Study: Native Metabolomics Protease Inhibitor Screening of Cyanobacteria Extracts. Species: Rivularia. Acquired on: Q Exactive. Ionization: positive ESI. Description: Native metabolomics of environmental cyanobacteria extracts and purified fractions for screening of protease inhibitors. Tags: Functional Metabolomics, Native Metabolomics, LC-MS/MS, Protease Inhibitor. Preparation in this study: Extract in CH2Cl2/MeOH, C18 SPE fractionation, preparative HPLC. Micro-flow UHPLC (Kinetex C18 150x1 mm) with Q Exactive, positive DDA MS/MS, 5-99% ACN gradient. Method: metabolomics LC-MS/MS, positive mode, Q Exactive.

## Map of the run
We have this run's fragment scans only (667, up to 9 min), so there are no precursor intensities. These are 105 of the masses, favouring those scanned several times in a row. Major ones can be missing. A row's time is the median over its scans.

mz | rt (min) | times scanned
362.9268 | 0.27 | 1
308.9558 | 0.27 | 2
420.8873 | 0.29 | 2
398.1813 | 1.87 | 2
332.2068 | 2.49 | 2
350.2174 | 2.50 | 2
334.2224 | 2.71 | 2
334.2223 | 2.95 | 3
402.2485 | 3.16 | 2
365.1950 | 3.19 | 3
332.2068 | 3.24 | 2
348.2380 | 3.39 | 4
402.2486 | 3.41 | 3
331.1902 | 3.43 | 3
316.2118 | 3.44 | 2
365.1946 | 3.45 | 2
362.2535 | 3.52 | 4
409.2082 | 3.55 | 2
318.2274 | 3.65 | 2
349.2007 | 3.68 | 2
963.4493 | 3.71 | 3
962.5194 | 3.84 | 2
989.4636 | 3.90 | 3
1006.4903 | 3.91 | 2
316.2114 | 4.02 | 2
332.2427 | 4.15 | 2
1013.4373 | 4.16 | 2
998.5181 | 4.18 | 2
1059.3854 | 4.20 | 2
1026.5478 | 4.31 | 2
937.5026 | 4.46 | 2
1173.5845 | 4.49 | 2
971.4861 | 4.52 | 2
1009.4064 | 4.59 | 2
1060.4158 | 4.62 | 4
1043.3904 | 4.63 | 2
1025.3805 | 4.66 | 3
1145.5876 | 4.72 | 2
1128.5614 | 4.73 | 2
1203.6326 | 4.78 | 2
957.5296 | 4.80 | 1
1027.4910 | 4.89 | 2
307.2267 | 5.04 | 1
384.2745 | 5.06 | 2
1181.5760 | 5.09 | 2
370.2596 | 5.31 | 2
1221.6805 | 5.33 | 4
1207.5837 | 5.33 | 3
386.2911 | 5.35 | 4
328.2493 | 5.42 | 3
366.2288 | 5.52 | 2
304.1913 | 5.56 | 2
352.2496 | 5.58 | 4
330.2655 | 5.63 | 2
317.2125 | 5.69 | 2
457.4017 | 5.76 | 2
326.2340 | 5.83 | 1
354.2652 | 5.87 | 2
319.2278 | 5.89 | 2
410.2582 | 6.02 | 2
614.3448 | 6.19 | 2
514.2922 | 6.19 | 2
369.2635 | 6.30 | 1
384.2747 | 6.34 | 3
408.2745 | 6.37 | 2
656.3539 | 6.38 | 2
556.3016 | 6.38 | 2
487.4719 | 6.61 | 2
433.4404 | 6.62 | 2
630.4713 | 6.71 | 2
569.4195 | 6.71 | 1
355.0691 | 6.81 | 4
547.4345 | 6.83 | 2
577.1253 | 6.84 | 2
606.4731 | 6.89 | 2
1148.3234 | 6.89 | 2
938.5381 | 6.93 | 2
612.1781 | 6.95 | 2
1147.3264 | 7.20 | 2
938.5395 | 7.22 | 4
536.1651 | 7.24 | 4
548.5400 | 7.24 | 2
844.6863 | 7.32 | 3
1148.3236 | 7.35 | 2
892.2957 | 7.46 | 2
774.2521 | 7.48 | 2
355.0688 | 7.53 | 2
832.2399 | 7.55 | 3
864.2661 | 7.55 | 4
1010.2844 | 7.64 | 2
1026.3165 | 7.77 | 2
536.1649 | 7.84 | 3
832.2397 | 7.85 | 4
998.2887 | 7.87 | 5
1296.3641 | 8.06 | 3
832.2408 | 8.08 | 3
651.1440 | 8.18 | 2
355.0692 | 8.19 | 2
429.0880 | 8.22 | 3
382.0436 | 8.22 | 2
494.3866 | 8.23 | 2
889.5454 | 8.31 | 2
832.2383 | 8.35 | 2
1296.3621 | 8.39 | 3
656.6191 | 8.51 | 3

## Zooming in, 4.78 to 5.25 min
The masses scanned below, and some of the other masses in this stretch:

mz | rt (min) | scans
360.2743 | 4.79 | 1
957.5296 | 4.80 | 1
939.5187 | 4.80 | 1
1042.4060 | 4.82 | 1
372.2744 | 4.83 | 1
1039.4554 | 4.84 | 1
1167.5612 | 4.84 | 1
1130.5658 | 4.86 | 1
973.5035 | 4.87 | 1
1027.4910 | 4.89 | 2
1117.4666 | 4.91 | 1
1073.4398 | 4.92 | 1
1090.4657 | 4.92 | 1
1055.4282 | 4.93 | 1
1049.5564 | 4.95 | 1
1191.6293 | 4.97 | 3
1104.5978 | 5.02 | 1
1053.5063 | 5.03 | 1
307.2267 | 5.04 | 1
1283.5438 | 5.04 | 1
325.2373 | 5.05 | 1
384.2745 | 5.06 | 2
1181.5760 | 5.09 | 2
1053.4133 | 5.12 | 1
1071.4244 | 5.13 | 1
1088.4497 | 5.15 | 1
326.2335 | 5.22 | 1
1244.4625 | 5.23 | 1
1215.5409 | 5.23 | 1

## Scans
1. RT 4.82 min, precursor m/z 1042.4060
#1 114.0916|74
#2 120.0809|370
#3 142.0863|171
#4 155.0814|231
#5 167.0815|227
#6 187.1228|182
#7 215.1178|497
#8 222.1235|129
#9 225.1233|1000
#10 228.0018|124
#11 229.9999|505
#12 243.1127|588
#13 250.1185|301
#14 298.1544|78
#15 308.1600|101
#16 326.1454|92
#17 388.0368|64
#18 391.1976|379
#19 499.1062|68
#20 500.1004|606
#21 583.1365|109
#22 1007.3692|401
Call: Neutral losses: H2O + NH3 to 1007.3692. Fragments with one fitting formula: 167.0815 C8H11N2O2+, 155.0814 C7H11N2O2+, 142.0863 C7H12NO2+, 120.0809 C8H10N+, 114.0916 C6H12NO+. Possible markers: 120.0809 (phenylalanine immonium). No confident formula. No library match.

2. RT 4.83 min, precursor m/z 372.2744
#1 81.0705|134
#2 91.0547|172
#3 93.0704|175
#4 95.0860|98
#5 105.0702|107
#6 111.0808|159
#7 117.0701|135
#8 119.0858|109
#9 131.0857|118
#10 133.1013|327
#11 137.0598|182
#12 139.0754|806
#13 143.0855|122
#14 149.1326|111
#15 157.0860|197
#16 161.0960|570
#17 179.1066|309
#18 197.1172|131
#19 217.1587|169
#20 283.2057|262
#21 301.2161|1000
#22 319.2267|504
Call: Likely formula C20H34O5 ([M+NH4]+, ion C20H38NO5+). (p = 0.96). Likely class: Fatty Acyls.
Assigned peaks:
81.0705: C6H9+
91.0547: C7H7+
93.0704: C7H9+
95.0860: C7H11+
105.0702: C8H9+
111.0808: C7H11O+
117.0701: C9H9+
119.0858: C9H11+
131.0857: C10H11+
133.1013: C10H13+
137.0598: C8H9O2+
139.0754: C8H11O2+
143.0855: C11H11+
149.1326: C11H17+
157.0860: C8H13O3+
161.0960: C11H13O+
179.1066: C11H15O2+
197.1172: C11H17O3+
283.2057: C20H27O+
301.2161: C20H29O2+
319.2267: C20H31O3+

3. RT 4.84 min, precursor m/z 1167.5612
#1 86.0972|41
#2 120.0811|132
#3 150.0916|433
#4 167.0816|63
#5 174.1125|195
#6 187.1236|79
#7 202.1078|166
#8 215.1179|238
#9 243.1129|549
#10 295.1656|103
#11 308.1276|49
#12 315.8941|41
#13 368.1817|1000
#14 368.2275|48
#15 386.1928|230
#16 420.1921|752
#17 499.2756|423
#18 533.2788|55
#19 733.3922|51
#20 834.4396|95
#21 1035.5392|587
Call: Fragments with one fitting formula: 174.1125 C8H16NO3+, 167.0816 C8H11N2O2+, 150.0916 C9H12NO+, 120.0811 C8H10N+. No confident formula. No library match.

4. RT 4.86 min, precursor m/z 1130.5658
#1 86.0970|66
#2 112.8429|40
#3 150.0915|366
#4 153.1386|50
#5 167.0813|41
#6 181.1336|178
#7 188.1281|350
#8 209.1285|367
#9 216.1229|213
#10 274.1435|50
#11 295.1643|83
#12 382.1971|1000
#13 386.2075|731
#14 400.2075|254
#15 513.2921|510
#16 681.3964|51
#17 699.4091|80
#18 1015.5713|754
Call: Fragments with one fitting formula: 153.1386 C9H17N2+, 150.0915 C9H12NO+, 86.0970 C5H12N+. No confident formula. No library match.

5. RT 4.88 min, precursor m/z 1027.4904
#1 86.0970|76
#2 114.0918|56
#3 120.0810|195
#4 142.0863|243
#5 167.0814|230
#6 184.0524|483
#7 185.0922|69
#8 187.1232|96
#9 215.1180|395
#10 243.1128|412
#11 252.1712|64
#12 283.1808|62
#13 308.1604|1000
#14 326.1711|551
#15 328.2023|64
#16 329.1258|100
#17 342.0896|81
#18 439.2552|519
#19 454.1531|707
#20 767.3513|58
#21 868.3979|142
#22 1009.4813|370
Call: Neutral losses: H2O to 1009.4813. Fragments with one fitting formula: 142.0863 C7H12NO2+, 120.0810 C8H10N+, 114.0918 C6H12NO+, 86.0970 C5H12N+. Possible markers: 120.0810 (phenylalanine immonium). No confident formula. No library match.

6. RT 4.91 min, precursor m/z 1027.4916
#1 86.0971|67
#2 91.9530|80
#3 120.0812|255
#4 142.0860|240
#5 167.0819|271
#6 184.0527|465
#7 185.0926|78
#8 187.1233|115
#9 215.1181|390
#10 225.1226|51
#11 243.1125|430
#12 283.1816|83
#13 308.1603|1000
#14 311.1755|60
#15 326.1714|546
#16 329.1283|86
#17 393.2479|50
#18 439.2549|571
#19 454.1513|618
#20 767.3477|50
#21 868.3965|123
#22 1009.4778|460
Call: Fragments with one fitting formula: 167.0819 C8H11N2O2+, 120.0812 C8H10N+, 86.0971 C5H12N+. Possible markers: 120.0812 (phenylalanine immonium). No confident formula. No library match.

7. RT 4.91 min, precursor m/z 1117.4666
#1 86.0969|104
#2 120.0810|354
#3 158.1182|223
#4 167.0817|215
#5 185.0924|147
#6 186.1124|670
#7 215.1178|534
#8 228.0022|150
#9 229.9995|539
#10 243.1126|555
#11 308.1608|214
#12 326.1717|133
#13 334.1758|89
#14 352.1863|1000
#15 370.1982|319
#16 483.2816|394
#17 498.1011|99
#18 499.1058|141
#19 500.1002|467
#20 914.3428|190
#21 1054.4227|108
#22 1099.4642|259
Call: Fragments with one fitting formula: 167.0817 C8H11N2O2+, 158.1182 C8H16NO2+, 120.0810 C8H10N+, 86.0969 C5H12N+. Possible markers: 120.0810 (phenylalanine immonium). No confident formula. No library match.

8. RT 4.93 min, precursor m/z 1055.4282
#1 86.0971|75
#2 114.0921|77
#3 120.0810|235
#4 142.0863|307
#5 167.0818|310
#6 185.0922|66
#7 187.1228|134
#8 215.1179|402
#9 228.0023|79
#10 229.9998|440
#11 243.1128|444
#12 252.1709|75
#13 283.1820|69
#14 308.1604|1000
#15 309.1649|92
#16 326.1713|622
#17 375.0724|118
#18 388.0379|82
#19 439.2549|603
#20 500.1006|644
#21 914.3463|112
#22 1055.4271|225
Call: Fragments with one fitting formula: 167.0818 C8H11N2O2+, 142.0863 C7H12NO2+, 120.0810 C8H10N+, 114.0921 C6H12NO+, 86.0971 C5H12N+. Possible markers: 120.0810 (phenylalanine immonium). No confident formula. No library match.

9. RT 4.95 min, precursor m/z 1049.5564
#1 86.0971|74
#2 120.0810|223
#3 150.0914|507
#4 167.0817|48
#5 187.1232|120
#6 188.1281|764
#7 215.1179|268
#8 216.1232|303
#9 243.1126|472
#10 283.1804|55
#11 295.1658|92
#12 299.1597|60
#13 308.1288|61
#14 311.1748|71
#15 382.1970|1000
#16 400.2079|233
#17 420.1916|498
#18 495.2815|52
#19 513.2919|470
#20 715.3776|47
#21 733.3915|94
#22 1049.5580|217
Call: Fragments with one fitting formula: 150.0914 C9H12NO+, 120.0810 C8H10N+, 86.0971 C5H12N+. Possible markers: 120.0810 (phenylalanine immonium). No confident formula. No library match.

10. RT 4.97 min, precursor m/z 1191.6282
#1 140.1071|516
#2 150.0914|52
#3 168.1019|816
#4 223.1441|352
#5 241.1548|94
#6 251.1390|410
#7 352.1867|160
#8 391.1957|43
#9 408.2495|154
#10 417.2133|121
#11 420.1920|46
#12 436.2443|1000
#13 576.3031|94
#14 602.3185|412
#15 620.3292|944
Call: Fragments with one fitting formula: 150.0914 C9H12NO+, 140.1071 C8H14NO+. No confident formula. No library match.

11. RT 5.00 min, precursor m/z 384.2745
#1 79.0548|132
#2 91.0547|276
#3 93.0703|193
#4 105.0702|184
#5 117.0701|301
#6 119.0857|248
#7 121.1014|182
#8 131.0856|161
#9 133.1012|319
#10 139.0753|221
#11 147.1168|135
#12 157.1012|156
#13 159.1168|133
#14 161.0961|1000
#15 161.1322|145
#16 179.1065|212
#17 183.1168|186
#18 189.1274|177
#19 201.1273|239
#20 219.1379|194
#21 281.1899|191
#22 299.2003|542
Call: Likely formula C21H34O5 ([M+NH4]+, ion C21H38NO5+). (p = 0.94).
Assigned peaks:
79.0548: C6H7+
91.0547: C7H7+
93.0703: C7H9+
105.0702: C8H9+
117.0701: C9H9+
119.0857: C9H11+
121.1014: C9H13+
131.0856: C10H11+
133.1012: C10H13+
139.0753: C8H11O2+
147.1168: C11H15+
157.1012: C12H13+
159.1168: C12H15+
161.0961: C11H13O+
161.1322: C12H17+
179.1065: C11H15O2+
183.1168: C14H15+
189.1274: C13H17O+
201.1273: C14H17O+
281.1899: C20H25O+
299.2003: C20H27O2+

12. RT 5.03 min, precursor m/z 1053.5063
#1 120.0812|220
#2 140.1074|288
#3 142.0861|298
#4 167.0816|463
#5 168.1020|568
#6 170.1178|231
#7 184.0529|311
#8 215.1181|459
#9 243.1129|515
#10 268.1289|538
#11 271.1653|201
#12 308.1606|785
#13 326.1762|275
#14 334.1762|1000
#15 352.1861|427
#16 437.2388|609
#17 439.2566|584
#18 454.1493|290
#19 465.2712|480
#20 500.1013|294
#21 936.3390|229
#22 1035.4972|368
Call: Neutral losses: H2O to 1035.4972. Fragments with one fitting formula: 170.1178 C9H16NO2+, 167.0816 C8H11N2O2+, 142.0861 C7H12NO2+, 140.1074 C8H14NO+, 120.0812 C8H10N+. Possible markers: 120.0812 (phenylalanine immonium). No confident formula. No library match.

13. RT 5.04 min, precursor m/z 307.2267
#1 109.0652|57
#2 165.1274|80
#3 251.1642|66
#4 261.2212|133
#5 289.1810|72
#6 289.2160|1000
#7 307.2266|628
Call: Composition C19H31O3+; not identified further. (p = 1.00).
Assigned peaks:
109.0652: C7H9O+
165.1274: C11H17O+
251.1642: C15H23O3+
261.2212: C18H29O+
289.2160: C19H29O2+
307.2266: C19H31O3+ (precursor)

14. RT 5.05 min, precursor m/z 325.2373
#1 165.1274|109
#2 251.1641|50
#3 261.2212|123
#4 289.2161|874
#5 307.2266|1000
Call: Likely formula C19H32O4 ([M+H]+, ion C19H33O4+). (p = 0.93).
Assigned peaks:
165.1274: C11H17O+
251.1641: C15H23O3+
261.2212: C18H29O+
289.2161: C19H29O2+
307.2266: C19H31O3+

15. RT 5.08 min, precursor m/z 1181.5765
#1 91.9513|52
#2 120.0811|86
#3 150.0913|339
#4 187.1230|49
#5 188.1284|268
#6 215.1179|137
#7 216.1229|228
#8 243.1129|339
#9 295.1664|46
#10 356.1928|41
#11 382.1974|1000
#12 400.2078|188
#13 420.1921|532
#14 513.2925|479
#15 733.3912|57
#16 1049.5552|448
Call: Fragments with one fitting formula: 150.0913 C9H12NO+, 120.0811 C8H10N+. No confident formula. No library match.

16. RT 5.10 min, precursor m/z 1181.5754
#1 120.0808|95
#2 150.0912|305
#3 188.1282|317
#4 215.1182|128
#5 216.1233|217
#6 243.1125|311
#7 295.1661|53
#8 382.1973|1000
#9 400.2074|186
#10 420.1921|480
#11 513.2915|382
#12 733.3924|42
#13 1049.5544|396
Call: Fragments with one fitting formula: 150.0912 C9H12NO+, 120.0808 C8H10N+. No confident formula. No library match.

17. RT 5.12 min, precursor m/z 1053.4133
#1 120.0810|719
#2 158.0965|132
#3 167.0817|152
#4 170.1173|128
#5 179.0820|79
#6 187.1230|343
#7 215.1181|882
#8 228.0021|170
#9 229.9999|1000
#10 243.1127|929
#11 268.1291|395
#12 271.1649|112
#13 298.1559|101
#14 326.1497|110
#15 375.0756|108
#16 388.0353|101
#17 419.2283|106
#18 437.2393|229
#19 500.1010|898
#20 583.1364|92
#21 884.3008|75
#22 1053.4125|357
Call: Fragments with one fitting formula: 167.0817 C8H11N2O2+, 158.0965 C11H12N+, 120.0810 C8H10N+. Possible markers: 120.0810 (phenylalanine immonium). No confident formula. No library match.

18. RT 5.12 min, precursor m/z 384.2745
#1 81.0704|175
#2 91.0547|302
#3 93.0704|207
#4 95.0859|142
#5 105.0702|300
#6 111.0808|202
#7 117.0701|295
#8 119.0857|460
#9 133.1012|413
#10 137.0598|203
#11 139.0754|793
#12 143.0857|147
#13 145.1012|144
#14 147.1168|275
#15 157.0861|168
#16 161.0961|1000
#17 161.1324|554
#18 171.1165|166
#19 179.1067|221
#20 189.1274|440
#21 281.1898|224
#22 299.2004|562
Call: Tentatively the lipid FA 20:4;O3 methyl ester (C21H34O5, [M+NH4]+). (p = 0.51).
Assigned peaks:
81.0704: C6H9+
91.0547: C7H7+
93.0704: C7H9+
95.0859: C7H11+
105.0702: C8H9+
111.0808: C7H11O+
117.0701: C9H9+
119.0857: C9H11+
133.1012: C10H13+
137.0598: C8H9O2+
139.0754: C8H11O2+
143.0857: C11H11+
145.1012: C11H13+
147.1168: C11H15+
157.0861: C8H13O3+
161.0961: C11H13O+
161.1324: C12H17+
171.1165: C13H15+
179.1067: C11H15O2+
189.1274: C13H17O+
281.1898: C20H25O+
299.2004: C20H27O2+

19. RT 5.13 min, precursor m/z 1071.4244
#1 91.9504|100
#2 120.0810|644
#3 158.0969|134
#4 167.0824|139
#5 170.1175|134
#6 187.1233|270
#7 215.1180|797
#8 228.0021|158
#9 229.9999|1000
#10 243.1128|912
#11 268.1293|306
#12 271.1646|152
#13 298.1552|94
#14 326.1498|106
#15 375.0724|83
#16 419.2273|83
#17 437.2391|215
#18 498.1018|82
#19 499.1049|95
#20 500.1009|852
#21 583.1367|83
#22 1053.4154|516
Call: Neutral losses: H2O to 1053.4154. Fragments with one fitting formula: 170.1175 C9H16NO2+, 158.0969 C11H12N+, 120.0810 C8H10N+. Possible markers: 120.0810 (phenylalanine immonium). No confident formula. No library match.

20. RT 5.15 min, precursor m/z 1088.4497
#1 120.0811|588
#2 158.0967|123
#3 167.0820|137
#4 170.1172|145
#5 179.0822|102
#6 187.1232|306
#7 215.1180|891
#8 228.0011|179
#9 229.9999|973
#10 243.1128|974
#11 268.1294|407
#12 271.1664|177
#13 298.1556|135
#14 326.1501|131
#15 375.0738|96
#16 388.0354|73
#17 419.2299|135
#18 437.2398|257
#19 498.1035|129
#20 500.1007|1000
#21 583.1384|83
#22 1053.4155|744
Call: Neutral losses: H2O + NH3 to 1053.4155. Fragments with one fitting formula: 167.0820 C8H11N2O2+, 158.0967 C11H12N+, 120.0811 C8H10N+. Possible markers: 120.0811 (phenylalanine immonium). No confident formula. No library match.

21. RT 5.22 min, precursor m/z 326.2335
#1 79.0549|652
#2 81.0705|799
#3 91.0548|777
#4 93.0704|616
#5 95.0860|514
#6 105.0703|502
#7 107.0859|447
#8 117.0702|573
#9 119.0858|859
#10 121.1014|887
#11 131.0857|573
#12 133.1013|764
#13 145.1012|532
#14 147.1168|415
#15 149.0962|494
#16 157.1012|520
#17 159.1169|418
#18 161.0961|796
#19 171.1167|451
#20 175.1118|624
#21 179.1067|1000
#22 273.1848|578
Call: Likely formula C18H28O4 ([M+NH4]+, ion C18H32NO4+). (p = 0.95).
Assigned peaks:
79.0549: C6H7+
81.0705: C6H9+
91.0548: C7H7+
93.0704: C7H9+
95.0860: C7H11+
105.0703: C8H9+
107.0859: C8H11+
117.0702: C9H9+
119.0858: C9H11+
121.1014: C9H13+
131.0857: C10H11+
133.1013: C10H13+
145.1012: C11H13+
147.1168: C11H15+
149.0962: C10H13O+
157.1012: C12H13+
159.1169: C12H15+
161.0961: C11H13O+
171.1167: C13H15+
175.1118: C12H15O+
179.1067: C11H15O2+
273.1848: C18H25O2+

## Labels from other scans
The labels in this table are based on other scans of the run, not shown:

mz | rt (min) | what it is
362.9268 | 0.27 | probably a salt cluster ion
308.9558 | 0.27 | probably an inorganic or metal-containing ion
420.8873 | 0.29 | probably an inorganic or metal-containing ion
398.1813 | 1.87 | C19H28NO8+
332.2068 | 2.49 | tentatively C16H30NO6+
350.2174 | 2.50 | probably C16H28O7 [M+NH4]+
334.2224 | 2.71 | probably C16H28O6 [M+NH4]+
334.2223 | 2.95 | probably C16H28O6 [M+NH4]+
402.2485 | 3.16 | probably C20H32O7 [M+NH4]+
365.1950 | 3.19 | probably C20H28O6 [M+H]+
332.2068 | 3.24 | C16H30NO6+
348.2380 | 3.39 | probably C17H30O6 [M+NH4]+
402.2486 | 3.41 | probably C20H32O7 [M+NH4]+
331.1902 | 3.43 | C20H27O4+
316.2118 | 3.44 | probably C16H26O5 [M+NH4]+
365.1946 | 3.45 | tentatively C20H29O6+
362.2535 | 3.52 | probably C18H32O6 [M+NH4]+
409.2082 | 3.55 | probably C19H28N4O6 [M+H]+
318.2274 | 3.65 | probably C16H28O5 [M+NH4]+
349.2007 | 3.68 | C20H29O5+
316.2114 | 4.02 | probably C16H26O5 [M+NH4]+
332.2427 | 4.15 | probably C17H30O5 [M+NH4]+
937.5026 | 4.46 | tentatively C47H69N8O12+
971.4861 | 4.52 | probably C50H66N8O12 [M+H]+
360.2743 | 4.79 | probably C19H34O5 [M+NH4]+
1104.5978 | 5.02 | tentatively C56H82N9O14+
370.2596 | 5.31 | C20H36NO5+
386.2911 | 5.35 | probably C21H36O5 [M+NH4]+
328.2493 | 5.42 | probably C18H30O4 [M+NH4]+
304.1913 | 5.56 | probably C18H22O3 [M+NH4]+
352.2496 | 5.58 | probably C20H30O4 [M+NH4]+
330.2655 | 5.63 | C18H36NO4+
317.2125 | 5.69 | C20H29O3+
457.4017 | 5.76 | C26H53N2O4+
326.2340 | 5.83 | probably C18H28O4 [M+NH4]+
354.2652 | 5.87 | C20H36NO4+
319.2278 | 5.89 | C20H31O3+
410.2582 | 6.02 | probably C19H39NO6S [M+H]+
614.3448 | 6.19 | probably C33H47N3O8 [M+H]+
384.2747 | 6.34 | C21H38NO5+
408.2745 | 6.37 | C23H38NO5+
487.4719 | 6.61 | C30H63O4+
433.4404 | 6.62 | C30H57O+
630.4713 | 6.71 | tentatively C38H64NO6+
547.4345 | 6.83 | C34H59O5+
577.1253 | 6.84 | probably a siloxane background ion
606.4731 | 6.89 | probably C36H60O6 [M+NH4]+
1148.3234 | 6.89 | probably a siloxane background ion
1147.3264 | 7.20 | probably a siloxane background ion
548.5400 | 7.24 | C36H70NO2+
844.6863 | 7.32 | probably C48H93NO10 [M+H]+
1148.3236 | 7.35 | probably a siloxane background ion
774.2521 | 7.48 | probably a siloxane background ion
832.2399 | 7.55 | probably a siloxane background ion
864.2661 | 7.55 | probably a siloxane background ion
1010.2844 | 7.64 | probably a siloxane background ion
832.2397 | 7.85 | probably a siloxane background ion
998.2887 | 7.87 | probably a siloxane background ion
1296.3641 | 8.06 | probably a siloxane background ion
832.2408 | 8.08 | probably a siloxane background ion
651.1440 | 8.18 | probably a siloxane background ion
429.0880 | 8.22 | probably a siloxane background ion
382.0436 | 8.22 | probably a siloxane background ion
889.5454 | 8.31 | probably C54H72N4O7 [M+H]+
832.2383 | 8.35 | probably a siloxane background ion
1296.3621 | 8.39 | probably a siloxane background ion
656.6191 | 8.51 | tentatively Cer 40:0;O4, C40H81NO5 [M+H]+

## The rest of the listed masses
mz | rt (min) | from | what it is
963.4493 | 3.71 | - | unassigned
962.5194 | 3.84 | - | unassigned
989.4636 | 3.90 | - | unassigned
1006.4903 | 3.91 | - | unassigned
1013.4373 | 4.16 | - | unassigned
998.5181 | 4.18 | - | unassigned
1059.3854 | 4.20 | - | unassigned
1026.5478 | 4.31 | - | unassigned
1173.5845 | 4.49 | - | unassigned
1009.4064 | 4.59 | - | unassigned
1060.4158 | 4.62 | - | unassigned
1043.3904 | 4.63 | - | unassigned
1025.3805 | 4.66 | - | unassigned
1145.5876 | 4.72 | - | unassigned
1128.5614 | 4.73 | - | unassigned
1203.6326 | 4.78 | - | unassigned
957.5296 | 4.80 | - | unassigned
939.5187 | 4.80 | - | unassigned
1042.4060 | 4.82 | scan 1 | unassigned
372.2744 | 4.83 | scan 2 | probably C20H34O5 [M+NH4]+
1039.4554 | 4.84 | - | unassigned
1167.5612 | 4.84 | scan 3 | unassigned
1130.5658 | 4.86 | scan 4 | unassigned
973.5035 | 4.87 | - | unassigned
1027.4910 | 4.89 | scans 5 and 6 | unassigned
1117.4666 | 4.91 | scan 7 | unassigned
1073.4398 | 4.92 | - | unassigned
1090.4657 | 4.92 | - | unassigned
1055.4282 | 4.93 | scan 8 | unassigned
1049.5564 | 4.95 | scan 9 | unassigned
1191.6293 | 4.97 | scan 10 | unassigned
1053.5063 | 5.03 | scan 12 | unassigned
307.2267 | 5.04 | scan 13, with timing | probably [M+H-H2O]+ of the molecule that gives 325.2373 (C19H32O4)
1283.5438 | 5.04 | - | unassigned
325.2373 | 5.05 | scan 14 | probably C19H32O4 [M+H]+
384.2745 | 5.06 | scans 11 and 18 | tentatively FA 20:4;O3 methyl ester, C21H34O5 [M+NH4]+
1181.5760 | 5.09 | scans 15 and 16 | unassigned
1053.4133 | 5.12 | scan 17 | unassigned
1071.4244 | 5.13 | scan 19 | unassigned
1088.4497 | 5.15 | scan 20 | unassigned
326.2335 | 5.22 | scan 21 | probably C18H28O4 [M+NH4]+
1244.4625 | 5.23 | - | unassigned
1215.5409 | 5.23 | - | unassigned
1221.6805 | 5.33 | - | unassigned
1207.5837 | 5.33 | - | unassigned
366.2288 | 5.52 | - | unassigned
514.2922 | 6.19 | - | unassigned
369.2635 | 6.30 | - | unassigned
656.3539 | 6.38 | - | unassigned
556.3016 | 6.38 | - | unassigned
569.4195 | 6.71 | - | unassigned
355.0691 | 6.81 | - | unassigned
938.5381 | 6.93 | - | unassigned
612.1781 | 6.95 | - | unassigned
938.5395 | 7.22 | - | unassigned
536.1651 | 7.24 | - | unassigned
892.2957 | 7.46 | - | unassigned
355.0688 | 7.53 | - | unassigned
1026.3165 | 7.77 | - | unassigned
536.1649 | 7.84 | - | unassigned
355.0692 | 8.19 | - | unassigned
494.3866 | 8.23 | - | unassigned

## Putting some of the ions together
- At 5.05 min, 2 masses probably come from one molecule, C19H32O4: 325.2373 [M+H]+ and 307.2267 [M+H-H2O]+.